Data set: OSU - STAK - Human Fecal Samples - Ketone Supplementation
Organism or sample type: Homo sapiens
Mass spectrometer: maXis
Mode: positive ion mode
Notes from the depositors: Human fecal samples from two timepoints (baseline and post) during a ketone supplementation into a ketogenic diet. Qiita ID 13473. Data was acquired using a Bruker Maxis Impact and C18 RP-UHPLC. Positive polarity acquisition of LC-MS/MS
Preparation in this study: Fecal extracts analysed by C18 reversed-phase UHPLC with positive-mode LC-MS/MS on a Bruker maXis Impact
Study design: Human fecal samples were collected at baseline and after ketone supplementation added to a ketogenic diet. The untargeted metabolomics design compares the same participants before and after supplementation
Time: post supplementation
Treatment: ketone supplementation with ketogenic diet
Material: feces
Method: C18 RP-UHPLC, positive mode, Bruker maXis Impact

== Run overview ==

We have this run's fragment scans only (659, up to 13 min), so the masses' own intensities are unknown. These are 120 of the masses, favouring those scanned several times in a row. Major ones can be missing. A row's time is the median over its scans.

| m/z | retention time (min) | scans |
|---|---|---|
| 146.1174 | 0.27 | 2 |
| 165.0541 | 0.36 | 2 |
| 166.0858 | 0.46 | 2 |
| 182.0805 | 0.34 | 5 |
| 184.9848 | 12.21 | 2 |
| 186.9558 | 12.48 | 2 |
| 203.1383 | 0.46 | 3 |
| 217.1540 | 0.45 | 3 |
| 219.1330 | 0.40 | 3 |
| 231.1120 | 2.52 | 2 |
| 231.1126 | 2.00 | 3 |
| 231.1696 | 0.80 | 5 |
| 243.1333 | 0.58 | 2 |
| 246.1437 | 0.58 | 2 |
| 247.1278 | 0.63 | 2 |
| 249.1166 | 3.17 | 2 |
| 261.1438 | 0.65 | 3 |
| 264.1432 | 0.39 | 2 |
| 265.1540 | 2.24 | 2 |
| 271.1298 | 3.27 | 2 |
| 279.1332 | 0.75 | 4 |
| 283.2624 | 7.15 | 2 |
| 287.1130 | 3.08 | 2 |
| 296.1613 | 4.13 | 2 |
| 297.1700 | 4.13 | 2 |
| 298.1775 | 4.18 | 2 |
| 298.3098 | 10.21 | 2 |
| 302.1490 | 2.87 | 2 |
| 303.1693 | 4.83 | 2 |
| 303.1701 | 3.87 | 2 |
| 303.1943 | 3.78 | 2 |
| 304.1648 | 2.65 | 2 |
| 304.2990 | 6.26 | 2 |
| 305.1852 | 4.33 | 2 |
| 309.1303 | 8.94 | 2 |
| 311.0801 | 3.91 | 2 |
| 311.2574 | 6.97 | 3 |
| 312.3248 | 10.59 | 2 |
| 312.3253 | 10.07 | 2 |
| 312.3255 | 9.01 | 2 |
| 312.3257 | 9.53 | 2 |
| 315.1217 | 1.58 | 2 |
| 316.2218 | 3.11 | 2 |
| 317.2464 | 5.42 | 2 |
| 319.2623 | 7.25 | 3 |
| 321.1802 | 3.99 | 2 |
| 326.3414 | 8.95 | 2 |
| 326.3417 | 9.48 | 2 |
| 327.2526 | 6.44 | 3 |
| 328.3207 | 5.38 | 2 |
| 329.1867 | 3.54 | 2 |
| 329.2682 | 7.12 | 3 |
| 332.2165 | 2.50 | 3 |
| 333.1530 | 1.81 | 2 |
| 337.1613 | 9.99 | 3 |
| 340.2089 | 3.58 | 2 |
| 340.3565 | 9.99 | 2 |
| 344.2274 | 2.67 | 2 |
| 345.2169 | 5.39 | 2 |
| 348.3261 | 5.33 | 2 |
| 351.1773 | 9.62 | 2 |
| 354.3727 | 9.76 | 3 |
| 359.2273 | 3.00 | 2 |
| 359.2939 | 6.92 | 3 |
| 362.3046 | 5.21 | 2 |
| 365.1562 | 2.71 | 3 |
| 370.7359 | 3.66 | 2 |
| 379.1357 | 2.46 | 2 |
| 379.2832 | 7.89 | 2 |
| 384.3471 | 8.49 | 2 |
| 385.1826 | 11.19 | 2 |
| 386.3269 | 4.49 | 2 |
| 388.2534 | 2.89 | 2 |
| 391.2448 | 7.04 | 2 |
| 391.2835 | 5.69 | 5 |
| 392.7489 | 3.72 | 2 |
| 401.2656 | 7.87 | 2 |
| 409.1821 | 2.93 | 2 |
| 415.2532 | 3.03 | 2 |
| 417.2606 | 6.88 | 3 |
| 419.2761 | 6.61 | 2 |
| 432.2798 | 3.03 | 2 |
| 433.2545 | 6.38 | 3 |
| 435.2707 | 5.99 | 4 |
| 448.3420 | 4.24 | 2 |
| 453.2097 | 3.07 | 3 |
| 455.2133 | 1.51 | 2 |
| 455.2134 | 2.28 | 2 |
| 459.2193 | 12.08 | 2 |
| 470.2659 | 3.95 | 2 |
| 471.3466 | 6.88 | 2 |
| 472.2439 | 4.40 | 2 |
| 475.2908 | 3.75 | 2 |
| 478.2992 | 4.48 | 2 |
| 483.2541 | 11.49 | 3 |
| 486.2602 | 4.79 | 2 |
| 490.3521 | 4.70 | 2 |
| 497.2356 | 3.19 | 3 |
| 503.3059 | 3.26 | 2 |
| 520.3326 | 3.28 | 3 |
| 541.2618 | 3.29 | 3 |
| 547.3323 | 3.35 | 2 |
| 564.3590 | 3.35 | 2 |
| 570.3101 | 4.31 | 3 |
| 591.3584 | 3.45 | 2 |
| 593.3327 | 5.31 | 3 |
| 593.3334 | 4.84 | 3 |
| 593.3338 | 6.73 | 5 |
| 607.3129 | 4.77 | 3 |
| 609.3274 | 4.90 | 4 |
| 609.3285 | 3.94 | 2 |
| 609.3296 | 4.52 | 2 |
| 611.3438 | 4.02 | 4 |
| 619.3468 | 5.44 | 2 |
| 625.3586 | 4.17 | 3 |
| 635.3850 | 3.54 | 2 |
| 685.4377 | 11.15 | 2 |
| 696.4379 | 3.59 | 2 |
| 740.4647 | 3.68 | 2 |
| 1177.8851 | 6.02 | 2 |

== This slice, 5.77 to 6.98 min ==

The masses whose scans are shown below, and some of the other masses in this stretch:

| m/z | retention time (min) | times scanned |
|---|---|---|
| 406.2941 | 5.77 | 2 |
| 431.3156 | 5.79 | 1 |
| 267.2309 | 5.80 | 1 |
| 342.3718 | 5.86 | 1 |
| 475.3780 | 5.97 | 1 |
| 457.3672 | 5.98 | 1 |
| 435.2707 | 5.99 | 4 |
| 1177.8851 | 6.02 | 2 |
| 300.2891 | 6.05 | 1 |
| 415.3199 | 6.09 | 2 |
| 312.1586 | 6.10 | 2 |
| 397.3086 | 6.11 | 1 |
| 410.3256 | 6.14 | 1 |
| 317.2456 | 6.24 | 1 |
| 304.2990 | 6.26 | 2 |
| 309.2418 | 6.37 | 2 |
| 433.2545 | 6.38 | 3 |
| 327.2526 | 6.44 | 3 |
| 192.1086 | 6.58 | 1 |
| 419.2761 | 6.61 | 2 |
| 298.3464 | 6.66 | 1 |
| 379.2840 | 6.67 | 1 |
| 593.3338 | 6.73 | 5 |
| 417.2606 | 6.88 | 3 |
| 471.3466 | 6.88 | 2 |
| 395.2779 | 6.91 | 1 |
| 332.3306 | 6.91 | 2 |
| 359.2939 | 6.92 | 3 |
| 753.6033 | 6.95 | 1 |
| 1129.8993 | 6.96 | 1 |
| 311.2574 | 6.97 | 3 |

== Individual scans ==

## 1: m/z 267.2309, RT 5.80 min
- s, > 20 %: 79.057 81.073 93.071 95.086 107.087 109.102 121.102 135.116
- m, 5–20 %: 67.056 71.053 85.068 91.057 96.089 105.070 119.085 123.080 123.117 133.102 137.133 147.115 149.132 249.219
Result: Tentative composition C17H31O2+. The call may need more than this one scan.

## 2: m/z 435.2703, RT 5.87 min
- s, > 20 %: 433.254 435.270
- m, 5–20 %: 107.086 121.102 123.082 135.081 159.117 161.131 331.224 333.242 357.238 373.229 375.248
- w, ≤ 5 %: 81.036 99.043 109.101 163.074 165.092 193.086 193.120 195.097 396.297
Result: Tentative composition C23H40NaO6+. Confidence 0.54.
Peak formulas, by exact mass: 435.270 = C23H40NaO6+ precursor; 357.238 = C21H34NaO3+ loss of C2H6O3; 333.242 = C21H33O3+; 331.224 = C19H32NaO3+; 193.120 = C10H18NaO2+; 193.086 = C11H13O3+; 165.092 = C10H13O2+; 163.074 = C8H12NaO2+; 159.117 = C12H15+; 135.081 = C9H11O+; 109.101 = C8H13+; 107.086 = C8H11+; 99.043 = C5H7O2+

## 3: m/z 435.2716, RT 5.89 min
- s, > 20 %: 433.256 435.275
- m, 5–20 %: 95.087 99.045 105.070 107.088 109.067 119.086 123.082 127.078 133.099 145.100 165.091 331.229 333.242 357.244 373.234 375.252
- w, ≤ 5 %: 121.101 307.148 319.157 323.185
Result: Mass differences fit C2H4O2 to 375.252. Fragments with one fitting formula: 165.091 C10H13O2+, 145.100 C11H13+, 121.101 C9H13+, 119.086 C9H11+, 105.070 C8H9+.

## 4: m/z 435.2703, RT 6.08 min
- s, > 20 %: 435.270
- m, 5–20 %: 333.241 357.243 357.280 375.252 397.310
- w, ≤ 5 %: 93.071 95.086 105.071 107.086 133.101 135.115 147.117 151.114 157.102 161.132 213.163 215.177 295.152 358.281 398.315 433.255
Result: Fragments with one fitting formula: 161.132 C12H17+, 147.117 C11H15+, 133.101 C10H13+, 107.086 C8H11+.

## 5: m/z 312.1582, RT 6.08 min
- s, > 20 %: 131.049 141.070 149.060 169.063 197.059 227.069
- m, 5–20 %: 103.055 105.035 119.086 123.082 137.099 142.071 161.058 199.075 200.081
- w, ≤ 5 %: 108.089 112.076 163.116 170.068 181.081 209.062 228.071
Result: Composition C19H22NO3+; not identified further. Confidence 1.00. Class: Benzodioxoles.
Peak formulas, by exact mass: 227.069 = C14H11O3+ loss of C5H11N; 199.075 = C13H11O2+; 197.059 = C13H9O2+; 149.060 = C9H9O2+; 141.070 = C11H9+; 131.049 = C9H7O+; 119.086 = C9H11+; 103.055 = C8H7+

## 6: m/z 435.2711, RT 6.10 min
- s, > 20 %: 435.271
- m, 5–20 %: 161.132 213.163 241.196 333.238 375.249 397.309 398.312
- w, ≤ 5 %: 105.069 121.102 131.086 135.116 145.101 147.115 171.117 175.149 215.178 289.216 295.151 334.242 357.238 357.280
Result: Fragments with one fitting formula: 171.117 C13H15+, 161.132 C12H17+, 145.101 C11H13+, 135.116 C10H15+, 131.086 C10H11+, 121.102 C9H13+, 105.069 C8H9+.

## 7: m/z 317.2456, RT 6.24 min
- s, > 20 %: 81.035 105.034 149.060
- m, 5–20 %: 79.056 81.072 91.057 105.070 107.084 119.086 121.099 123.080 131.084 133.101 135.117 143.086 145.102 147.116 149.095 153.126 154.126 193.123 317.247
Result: Tentative composition C21H33O2+. Confidence 0.66.
Peak formulas, by exact mass: 317.247 = C21H33O2+ precursor; 193.123 = C12H17O2+; 153.126 = C10H17O+; 149.095 = C10H13O+; 149.060 = C9H9O2+; 147.116 = C11H15+; 143.086 = C11H11+; 135.117 = C10H15+; 133.101 = C10H13+; 123.080 = C8H11O+; 105.070 = C8H9+; 105.034 = C7H5O+

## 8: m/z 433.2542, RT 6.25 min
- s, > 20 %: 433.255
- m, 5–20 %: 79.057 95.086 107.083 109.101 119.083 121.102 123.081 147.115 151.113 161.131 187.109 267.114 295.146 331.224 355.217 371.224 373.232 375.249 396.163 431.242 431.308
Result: Tentative composition C23H38NaO6+.

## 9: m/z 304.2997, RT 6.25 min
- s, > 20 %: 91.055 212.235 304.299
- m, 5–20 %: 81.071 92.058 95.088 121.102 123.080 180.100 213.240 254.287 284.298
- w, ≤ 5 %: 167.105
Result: Composition C21H38N+; not identified further. A better scan would help confirm this.

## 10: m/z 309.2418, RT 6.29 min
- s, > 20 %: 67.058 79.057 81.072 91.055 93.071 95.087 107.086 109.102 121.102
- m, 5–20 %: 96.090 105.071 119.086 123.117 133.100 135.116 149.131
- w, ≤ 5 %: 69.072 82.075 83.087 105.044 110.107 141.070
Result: Tentative composition C19H33O3+. Another ion of the same compound would help confirm this.

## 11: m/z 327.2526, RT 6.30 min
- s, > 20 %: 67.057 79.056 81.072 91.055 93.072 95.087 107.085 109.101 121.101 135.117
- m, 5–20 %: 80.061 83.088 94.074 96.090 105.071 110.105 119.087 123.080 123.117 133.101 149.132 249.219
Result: Composition C19H35O4+; not identified further. Another ion of the same compound would help confirm this.

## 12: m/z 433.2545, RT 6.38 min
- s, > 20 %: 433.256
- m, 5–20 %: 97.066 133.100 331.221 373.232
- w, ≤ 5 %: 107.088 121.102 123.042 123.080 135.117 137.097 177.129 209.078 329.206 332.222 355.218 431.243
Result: Tentative composition C23H38NaO6+.

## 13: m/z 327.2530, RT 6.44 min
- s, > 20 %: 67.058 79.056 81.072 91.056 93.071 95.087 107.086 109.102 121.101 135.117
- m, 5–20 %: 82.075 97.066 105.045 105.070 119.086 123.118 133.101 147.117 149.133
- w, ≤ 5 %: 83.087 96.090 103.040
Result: Tentative composition C19H35O4+. Another ion of the same compound would help confirm this.

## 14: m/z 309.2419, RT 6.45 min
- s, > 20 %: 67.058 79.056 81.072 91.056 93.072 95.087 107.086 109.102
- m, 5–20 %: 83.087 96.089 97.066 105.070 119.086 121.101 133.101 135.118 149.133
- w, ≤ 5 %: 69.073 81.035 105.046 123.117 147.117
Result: Composition C19H33O3+; not identified further. Another ion of the same compound would help confirm this.

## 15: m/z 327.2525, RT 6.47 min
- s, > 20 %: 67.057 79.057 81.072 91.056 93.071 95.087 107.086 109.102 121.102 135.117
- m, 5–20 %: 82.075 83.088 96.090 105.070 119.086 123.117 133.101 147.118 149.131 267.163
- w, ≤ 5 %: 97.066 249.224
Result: Composition C19H35O4+; not identified further. Another ion of the same compound would help confirm this.

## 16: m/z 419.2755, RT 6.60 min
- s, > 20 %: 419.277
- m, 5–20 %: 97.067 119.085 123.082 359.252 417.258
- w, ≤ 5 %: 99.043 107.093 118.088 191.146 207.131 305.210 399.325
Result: Tentative composition C23H40NaO5+. A better scan would help confirm this.

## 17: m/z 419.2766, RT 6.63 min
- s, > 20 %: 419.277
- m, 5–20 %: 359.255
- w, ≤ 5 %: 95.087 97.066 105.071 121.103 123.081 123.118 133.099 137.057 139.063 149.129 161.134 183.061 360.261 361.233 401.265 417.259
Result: Tentative composition C23H40NaO5+.

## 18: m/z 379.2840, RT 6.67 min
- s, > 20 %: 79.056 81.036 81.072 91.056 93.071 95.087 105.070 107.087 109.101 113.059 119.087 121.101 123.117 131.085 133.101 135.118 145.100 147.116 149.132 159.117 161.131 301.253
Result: Likely formula C23H38O4 ([M+H]+, ion C23H39O4+). Confidence 0.82.
Candidates for C23H38O4 [M+H]+, with the chance of each: Persenone A, CCCCCC=CCC=CCCCCCC=CC(=O)CC(O)COC(C)=O, p=0.18; none of these, p=0.82
Peak formulas, by exact mass: 301.253 = C21H33O+ loss of C2H6O3; 159.117 = C12H15+; 149.132 = C11H17+; 147.116 = C11H15+; 145.100 = C11H13+; 135.118 = C10H15+; 133.101 = C10H13+; 131.085 = C10H11+; 123.117 = C9H15+; 121.101 = C9H13+; 113.059 = C6H9O2+; 109.101 = C8H13+; 105.070 = C8H9+

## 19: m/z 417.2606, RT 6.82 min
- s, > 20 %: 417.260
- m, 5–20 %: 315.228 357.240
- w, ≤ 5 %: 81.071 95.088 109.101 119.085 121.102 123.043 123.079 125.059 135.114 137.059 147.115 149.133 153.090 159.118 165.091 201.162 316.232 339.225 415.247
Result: Tentative composition C23H38NaO5+. Confidence 0.52.
Peak formulas, by exact mass: 417.260 = C23H38NaO5+ precursor; 357.240 = C21H34NaO3+ loss of C2H4O2; 315.228 = C19H32NaO2+; 201.162 = C15H21+; 165.091 = C10H13O2+; 159.118 = C12H15+; 137.059 = C8H9O2+; 125.059 = C7H9O2+; 123.079 = C8H11O+; 121.102 = C9H13+; 119.085 = C9H11+; 109.101 = C8H13+

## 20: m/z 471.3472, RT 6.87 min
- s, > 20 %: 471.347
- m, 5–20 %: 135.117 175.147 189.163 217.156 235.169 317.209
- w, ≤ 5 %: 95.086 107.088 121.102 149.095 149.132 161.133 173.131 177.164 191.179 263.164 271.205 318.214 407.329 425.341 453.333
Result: Likely enoxolone, CC1(C(=O)O)CCC2(C)CCC3(C)C(=CC(=O)C4C5(C)CCC(O)C(C)(C)C5CCC43C)C2C1 (C30H46O4, [M+H]+). Confidence 0.86.
Candidates for C30H46O4 [M+H]+, with the chance of each: enoxolone, CC1(C(=O)O)CCC2(C)CCC3(C)C(=CC(=O)C4C5(C)CCC(O)C(C)(C)C5CCC43C)C2C1, p=0.86; none of these, p=0.14
Peak formulas, by exact mass: 471.347 = C30H47O4+ precursor; 453.333 = C30H45O3+ loss of H2O; 425.341 = C29H45O2+ loss of CH2O2; 407.329 = C29H43O+ loss of CH2O2 + H2O; 317.209 = C20H29O3+; 271.205 = C19H27O+; 263.164 = C16H23O3+; 235.169 = C15H23O2+; 191.179 = C14H23+; 189.163 = C14H21+; 177.164 = C13H21+; 175.147 = C13H19+; 173.131 = C13H17+; 161.133 = C12H17+; 149.132 = C11H17+; 149.095 = C10H13O+; 135.117 = C10H15+

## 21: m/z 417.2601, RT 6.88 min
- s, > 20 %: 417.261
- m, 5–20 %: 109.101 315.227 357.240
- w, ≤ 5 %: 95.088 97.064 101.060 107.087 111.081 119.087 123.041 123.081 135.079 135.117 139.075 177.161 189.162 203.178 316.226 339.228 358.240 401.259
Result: Tentative composition C23H38NaO5+. Confidence 0.86.
Peak formulas, by exact mass: 417.261 = C23H38NaO5+ precursor; 357.240 = C21H34NaO3+ loss of C2H4O2; 339.228 = C21H32NaO2+ loss of C2H6O3; 315.227 = C19H32NaO2+; 139.075 = C8H11O2+; 135.117 = C10H15+; 135.079 = C7H12NaO+; 123.081 = C8H11O+; 123.041 = C5H8NaO2+; 111.081 = C7H11O+; 109.101 = C8H13+; 101.060 = C5H9O2+; 97.064 = C6H9O+

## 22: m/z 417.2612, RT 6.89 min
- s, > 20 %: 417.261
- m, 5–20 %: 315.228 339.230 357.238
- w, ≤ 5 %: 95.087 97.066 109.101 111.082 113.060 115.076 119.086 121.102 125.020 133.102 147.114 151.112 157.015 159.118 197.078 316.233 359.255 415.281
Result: Tentative composition C23H38NaO5+. A better scan would help confirm this. Confidence 0.84.
Peak formulas, by exact mass: 417.261 = C23H38NaO5+ precursor; 359.255 = C21H36NaO3+ loss of C2H2O2; 357.238 = C21H34NaO3+ loss of C2H4O2; 315.228 = C19H32NaO2+; 197.078 = C8H14NaO4+; 151.112 = C10H15O+; 125.020 = C4H6NaO3+; 119.086 = C9H11+; 115.076 = C6H11O2+; 113.060 = C6H9O2+; 109.101 = C8H13+

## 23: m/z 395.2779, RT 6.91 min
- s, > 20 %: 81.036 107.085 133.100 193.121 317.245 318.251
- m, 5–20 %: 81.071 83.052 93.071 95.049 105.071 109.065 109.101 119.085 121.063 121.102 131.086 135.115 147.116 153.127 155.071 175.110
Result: Tentative composition C23H39O5+. Another ion of the same compound would help confirm this.

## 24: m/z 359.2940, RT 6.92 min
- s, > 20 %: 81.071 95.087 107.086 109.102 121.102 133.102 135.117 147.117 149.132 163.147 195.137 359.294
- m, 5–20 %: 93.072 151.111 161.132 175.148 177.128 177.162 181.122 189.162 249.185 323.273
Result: Tentatively Lithocholic acid, CC(CCC(=O)O)C1CCC2C3CCC4CC(O)CCC4(C)C3CCC12C (C24H40O3, [M+H-H2O]+). Confidence 0.60. Class: Steroids and steroid derivatives.
Candidates for C24H40O3 [M+H-H2O]+, with the chance of each: Lithocholic acid, CC(CCC(=O)O)C1CCC2C3CCC4CC(O)CCC4(C)C3CCC12C, p=0.60; CC(CCC(=O)O)C1CCC2C3CCC4CCCC(O)C4(C)C3CCC12C, p=0.04; 7alpha-Hydroxy-5beta-cholan-24-oic Acid, CC(CCC(=O)O)C1CCC2C3C(O)CC4CCCCC4(C)C3CCC12C, p=0.03; none of these, p=0.33
Peak formulas, by exact mass: 359.294 = C24H39O2+ precursor; 323.273 = C24H35+ loss of 2 H2O; 249.185 = C16H25O2+; 195.137 = C12H19O2+; 181.122 = C11H17O2+; 175.148 = C13H19+; 163.147 = C12H19+; 161.132 = C12H17+; 151.111 = C10H15O+; 149.132 = C11H17+; 147.117 = C11H15+; 135.117 = C10H15+; 133.102 = C10H13+; 121.102 = C9H13+; 109.102 = C8H13+

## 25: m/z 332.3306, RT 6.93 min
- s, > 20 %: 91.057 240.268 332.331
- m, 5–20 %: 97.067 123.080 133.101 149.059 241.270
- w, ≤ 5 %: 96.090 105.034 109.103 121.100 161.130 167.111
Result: Composition C23H42N+; not identified further.

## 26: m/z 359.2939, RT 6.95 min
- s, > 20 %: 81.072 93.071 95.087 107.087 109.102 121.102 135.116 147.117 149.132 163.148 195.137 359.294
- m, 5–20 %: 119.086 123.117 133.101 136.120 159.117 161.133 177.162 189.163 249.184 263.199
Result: Tentatively Lithocholic acid, CC(CCC(=O)O)C1CCC2C3CCC4CC(O)CCC4(C)C3CCC12C (C24H40O3, [M+H-H2O]+). Confidence 0.60. Class: Steroids and steroid derivatives.
Candidates for C24H40O3 [M+H-H2O]+, with the chance of each: Lithocholic acid, CC(CCC(=O)O)C1CCC2C3CCC4CC(O)CCC4(C)C3CCC12C, p=0.60; CC(CCC(=O)O)C1CCC2C3CCC4CCCC(O)C4(C)C3CCC12C, p=0.04; 7alpha-Hydroxy-5beta-cholan-24-oic Acid, CC(CCC(=O)O)C1CCC2C3C(O)CC4CCCCC4(C)C3CCC12C, p=0.03; none of these, p=0.33
Peak formulas, by exact mass: 359.294 = C24H39O2+ precursor; 263.199 = C17H27O2+ loss of C7H12; 249.184 = C16H25O2+; 195.137 = C12H19O2+; 189.163 = C14H21+; 163.148 = C12H19+; 161.133 = C12H17+; 159.117 = C12H15+; 149.132 = C11H17+; 147.117 = C11H15+; 135.116 = C10H15+; 133.101 = C10H13+; 123.117 = C9H15+; 121.102 = C9H13+; 119.086 = C9H11+; 109.102 = C8H13+; 93.071 = C7H9+

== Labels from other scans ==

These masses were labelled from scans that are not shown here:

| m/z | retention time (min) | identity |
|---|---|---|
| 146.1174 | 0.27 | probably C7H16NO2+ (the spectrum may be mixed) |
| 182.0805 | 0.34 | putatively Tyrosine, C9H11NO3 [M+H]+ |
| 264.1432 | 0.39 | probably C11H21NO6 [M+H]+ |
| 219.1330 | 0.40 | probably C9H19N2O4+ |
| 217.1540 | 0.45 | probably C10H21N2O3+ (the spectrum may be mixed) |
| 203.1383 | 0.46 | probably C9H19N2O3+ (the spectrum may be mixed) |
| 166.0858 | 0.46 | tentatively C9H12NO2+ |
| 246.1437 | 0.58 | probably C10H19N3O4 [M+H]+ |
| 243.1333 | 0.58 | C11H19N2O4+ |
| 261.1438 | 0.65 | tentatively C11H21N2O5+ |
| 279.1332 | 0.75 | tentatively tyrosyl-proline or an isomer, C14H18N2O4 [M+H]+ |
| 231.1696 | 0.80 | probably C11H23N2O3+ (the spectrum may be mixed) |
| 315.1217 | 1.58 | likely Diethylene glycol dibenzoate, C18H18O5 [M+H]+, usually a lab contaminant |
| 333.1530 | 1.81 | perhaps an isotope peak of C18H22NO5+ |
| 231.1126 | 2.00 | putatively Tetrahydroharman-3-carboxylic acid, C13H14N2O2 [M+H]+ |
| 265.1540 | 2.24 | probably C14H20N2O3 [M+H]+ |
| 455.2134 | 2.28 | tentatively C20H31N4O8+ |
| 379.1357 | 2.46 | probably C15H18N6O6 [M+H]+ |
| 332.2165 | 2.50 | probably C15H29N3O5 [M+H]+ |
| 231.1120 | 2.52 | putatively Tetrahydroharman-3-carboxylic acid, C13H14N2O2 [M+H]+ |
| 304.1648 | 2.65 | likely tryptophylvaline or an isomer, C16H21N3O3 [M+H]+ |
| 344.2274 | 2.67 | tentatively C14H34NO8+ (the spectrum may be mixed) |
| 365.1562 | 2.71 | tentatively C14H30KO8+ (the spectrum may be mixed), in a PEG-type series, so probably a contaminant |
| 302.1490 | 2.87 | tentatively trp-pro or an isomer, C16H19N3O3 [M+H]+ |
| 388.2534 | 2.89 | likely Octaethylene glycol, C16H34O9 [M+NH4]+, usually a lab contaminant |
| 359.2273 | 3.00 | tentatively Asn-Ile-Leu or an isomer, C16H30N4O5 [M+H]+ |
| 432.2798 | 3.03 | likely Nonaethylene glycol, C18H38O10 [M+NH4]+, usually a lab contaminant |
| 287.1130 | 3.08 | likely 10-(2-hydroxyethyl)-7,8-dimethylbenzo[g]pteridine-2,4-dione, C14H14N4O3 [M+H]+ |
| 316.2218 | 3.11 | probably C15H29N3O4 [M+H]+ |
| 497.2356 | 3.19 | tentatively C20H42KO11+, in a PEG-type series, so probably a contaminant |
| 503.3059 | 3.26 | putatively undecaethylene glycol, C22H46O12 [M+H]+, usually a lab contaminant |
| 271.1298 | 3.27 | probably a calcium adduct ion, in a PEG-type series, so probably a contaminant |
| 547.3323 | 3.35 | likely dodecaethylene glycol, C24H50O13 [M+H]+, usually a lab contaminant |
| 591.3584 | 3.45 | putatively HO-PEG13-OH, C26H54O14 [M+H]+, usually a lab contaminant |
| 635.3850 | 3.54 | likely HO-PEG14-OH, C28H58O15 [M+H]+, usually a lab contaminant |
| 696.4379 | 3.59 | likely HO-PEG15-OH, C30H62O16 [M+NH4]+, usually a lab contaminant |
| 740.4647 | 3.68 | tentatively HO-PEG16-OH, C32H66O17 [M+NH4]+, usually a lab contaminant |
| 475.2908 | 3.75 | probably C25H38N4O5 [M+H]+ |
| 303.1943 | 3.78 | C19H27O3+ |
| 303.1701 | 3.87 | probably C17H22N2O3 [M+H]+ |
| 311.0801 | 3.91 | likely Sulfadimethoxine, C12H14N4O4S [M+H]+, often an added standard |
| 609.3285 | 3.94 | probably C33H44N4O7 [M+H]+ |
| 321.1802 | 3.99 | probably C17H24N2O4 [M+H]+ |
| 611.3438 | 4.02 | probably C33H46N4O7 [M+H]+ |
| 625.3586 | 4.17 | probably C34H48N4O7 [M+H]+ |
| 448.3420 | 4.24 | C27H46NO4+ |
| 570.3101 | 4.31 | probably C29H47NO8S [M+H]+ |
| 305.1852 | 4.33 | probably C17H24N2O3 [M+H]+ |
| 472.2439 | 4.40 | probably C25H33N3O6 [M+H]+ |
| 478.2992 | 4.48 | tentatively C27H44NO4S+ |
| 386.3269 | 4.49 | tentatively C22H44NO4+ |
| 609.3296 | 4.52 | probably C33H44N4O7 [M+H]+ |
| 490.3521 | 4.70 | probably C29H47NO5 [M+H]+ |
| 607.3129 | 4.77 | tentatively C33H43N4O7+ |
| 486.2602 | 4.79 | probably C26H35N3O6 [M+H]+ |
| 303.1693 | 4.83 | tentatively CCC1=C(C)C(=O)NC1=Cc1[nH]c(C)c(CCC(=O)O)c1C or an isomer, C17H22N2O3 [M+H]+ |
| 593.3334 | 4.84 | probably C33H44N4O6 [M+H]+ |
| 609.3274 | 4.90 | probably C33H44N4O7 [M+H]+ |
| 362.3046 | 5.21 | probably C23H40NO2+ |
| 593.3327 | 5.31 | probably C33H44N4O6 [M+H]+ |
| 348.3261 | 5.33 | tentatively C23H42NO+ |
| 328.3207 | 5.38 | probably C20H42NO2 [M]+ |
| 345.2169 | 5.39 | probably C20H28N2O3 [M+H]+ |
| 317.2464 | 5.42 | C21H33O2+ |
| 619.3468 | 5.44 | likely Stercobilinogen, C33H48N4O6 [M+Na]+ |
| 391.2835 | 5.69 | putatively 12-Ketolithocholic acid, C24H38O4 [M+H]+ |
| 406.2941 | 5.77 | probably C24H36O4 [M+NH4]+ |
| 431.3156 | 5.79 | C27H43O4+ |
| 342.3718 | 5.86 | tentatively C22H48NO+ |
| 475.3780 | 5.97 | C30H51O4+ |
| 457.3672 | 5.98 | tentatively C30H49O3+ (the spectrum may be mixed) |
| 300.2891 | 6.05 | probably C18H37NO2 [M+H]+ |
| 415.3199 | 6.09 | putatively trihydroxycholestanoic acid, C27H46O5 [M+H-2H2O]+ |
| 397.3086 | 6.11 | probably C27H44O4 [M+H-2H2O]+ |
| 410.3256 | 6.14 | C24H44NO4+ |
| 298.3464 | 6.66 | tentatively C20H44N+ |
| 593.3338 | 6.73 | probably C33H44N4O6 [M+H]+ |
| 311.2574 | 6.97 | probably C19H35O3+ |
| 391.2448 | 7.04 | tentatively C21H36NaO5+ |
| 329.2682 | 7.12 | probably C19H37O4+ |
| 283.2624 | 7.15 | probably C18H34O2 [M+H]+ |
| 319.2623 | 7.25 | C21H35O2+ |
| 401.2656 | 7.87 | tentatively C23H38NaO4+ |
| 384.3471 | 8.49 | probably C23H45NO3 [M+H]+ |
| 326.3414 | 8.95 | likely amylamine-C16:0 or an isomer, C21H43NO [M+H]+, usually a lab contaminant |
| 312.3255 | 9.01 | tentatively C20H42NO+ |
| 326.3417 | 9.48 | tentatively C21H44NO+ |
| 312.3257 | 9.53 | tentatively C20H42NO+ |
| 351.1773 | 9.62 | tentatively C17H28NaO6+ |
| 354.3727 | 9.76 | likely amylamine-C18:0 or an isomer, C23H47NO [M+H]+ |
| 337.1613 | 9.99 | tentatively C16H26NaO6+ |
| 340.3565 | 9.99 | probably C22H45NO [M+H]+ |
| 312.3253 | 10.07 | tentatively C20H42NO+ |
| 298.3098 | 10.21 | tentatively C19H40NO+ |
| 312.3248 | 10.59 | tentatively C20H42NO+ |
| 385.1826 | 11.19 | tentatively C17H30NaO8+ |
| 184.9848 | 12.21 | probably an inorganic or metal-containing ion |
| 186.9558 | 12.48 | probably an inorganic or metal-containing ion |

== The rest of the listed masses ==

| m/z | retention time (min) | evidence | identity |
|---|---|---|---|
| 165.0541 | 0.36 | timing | probably [M+H-NH3]+ of the molecule that gives 182.0805 (putatively Tyrosine) |
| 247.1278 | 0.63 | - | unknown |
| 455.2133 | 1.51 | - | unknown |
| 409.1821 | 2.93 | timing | probably [M+K]+ of the molecule that gives 388.2534 (likely Octaethylene glycol), usually a lab contaminant |
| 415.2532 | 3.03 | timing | probably [M+H]+ of the molecule that gives 432.2798 (likely Nonaethylene glycol), usually a lab contaminant |
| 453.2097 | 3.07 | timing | probably [M+K]+ of the molecule that gives 432.2798 (likely Nonaethylene glycol), usually a lab contaminant |
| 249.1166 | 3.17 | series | probably a PEG-type polymer or detergent, in a series with steps of C2H4O |
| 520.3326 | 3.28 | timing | probably [M+NH4]+ of the molecule that gives 503.3059 (putatively undecaethylene glycol), usually a lab contaminant |
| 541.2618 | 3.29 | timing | probably [M+K]+ of the molecule that gives 503.3059 (putatively undecaethylene glycol), usually a lab contaminant |
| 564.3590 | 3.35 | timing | probably [M+NH4]+ of the molecule that gives 547.3323 (likely dodecaethylene glycol), usually a lab contaminant |
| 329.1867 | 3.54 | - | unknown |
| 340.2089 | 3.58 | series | probably a PEG-type polymer or detergent, in a series with steps of C2H4O |
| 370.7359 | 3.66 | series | probably a PEG-type polymer or detergent, in a series with steps of C2H4O |
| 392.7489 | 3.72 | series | probably a PEG-type polymer or detergent, in a series with steps of C2H4O |
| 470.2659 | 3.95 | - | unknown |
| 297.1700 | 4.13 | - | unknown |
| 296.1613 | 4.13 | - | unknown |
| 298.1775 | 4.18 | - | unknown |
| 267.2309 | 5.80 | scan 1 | tentatively C17H31O2+ |
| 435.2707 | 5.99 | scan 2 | tentatively C23H40NaO6+ |
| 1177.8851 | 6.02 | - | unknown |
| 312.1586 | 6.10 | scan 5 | C19H22NO3+ |
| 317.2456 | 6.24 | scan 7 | tentatively C21H33O2+ |
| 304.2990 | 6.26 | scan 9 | probably C21H38N+ |
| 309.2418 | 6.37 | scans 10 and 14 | tentatively C19H33O3+ |
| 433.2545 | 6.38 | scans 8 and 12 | tentatively C23H38NaO6+ |
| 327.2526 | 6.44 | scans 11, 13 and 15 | probably C19H35O4+ |
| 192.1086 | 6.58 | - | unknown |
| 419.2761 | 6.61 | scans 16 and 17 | tentatively C23H40NaO5+ |
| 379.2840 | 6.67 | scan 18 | probably C23H38O4 [M+H]+ |
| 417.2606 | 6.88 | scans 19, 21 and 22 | tentatively C23H38NaO5+ |
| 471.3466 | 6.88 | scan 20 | likely enoxolone, C30H46O4 [M+H]+ |
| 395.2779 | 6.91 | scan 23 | tentatively C23H39O5+ |
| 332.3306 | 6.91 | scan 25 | probably C23H42N+ |
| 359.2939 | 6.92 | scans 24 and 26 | tentatively Lithocholic acid, C24H40O3 [M+H-H2O]+ |
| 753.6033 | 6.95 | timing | probably [2M+H]+ of the molecule that gives 359.2939 (tentatively Lithocholic acid) |
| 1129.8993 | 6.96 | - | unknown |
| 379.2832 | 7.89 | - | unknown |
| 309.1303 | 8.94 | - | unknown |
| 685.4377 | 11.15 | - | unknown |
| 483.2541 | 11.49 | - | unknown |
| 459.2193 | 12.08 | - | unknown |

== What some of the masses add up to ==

- At 0.34 min, 2 masses probably come from one molecule, putatively Tyrosine (C9H11NO3): 182.0805 [M+H]+ and 165.0541 [M+H-NH3]+.
- At 2.89 min, 2 masses probably come from one molecule, likely Octaethylene glycol (C16H34O9), usually a lab contaminant: 388.2534 [M+NH4]+ and 409.1821 [M+K]+.
- At 3.03 min, 3 masses probably come from one molecule, likely Nonaethylene glycol (C18H38O10), usually a lab contaminant: 432.2798 [M+NH4]+, 415.2532 [M+H]+ and 453.2097 [M+K]+.
- At 3.26 min, 3 masses probably come from one molecule, putatively undecaethylene glycol (C22H46O12), usually a lab contaminant: 503.3059 [M+H]+, 520.3326 [M+NH4]+ and 541.2618 [M+K]+.
- At 3.35 min, 2 masses probably come from one molecule, likely dodecaethylene glycol (C24H50O13), usually a lab contaminant: 547.3323 [M+H]+ and 564.3590 [M+NH4]+.
- At 6.92 min, 2 masses probably come from one molecule, tentatively Lithocholic acid (C24H40O3): 359.2939 [M+H-H2O]+ and 753.6033 [2M+H]+.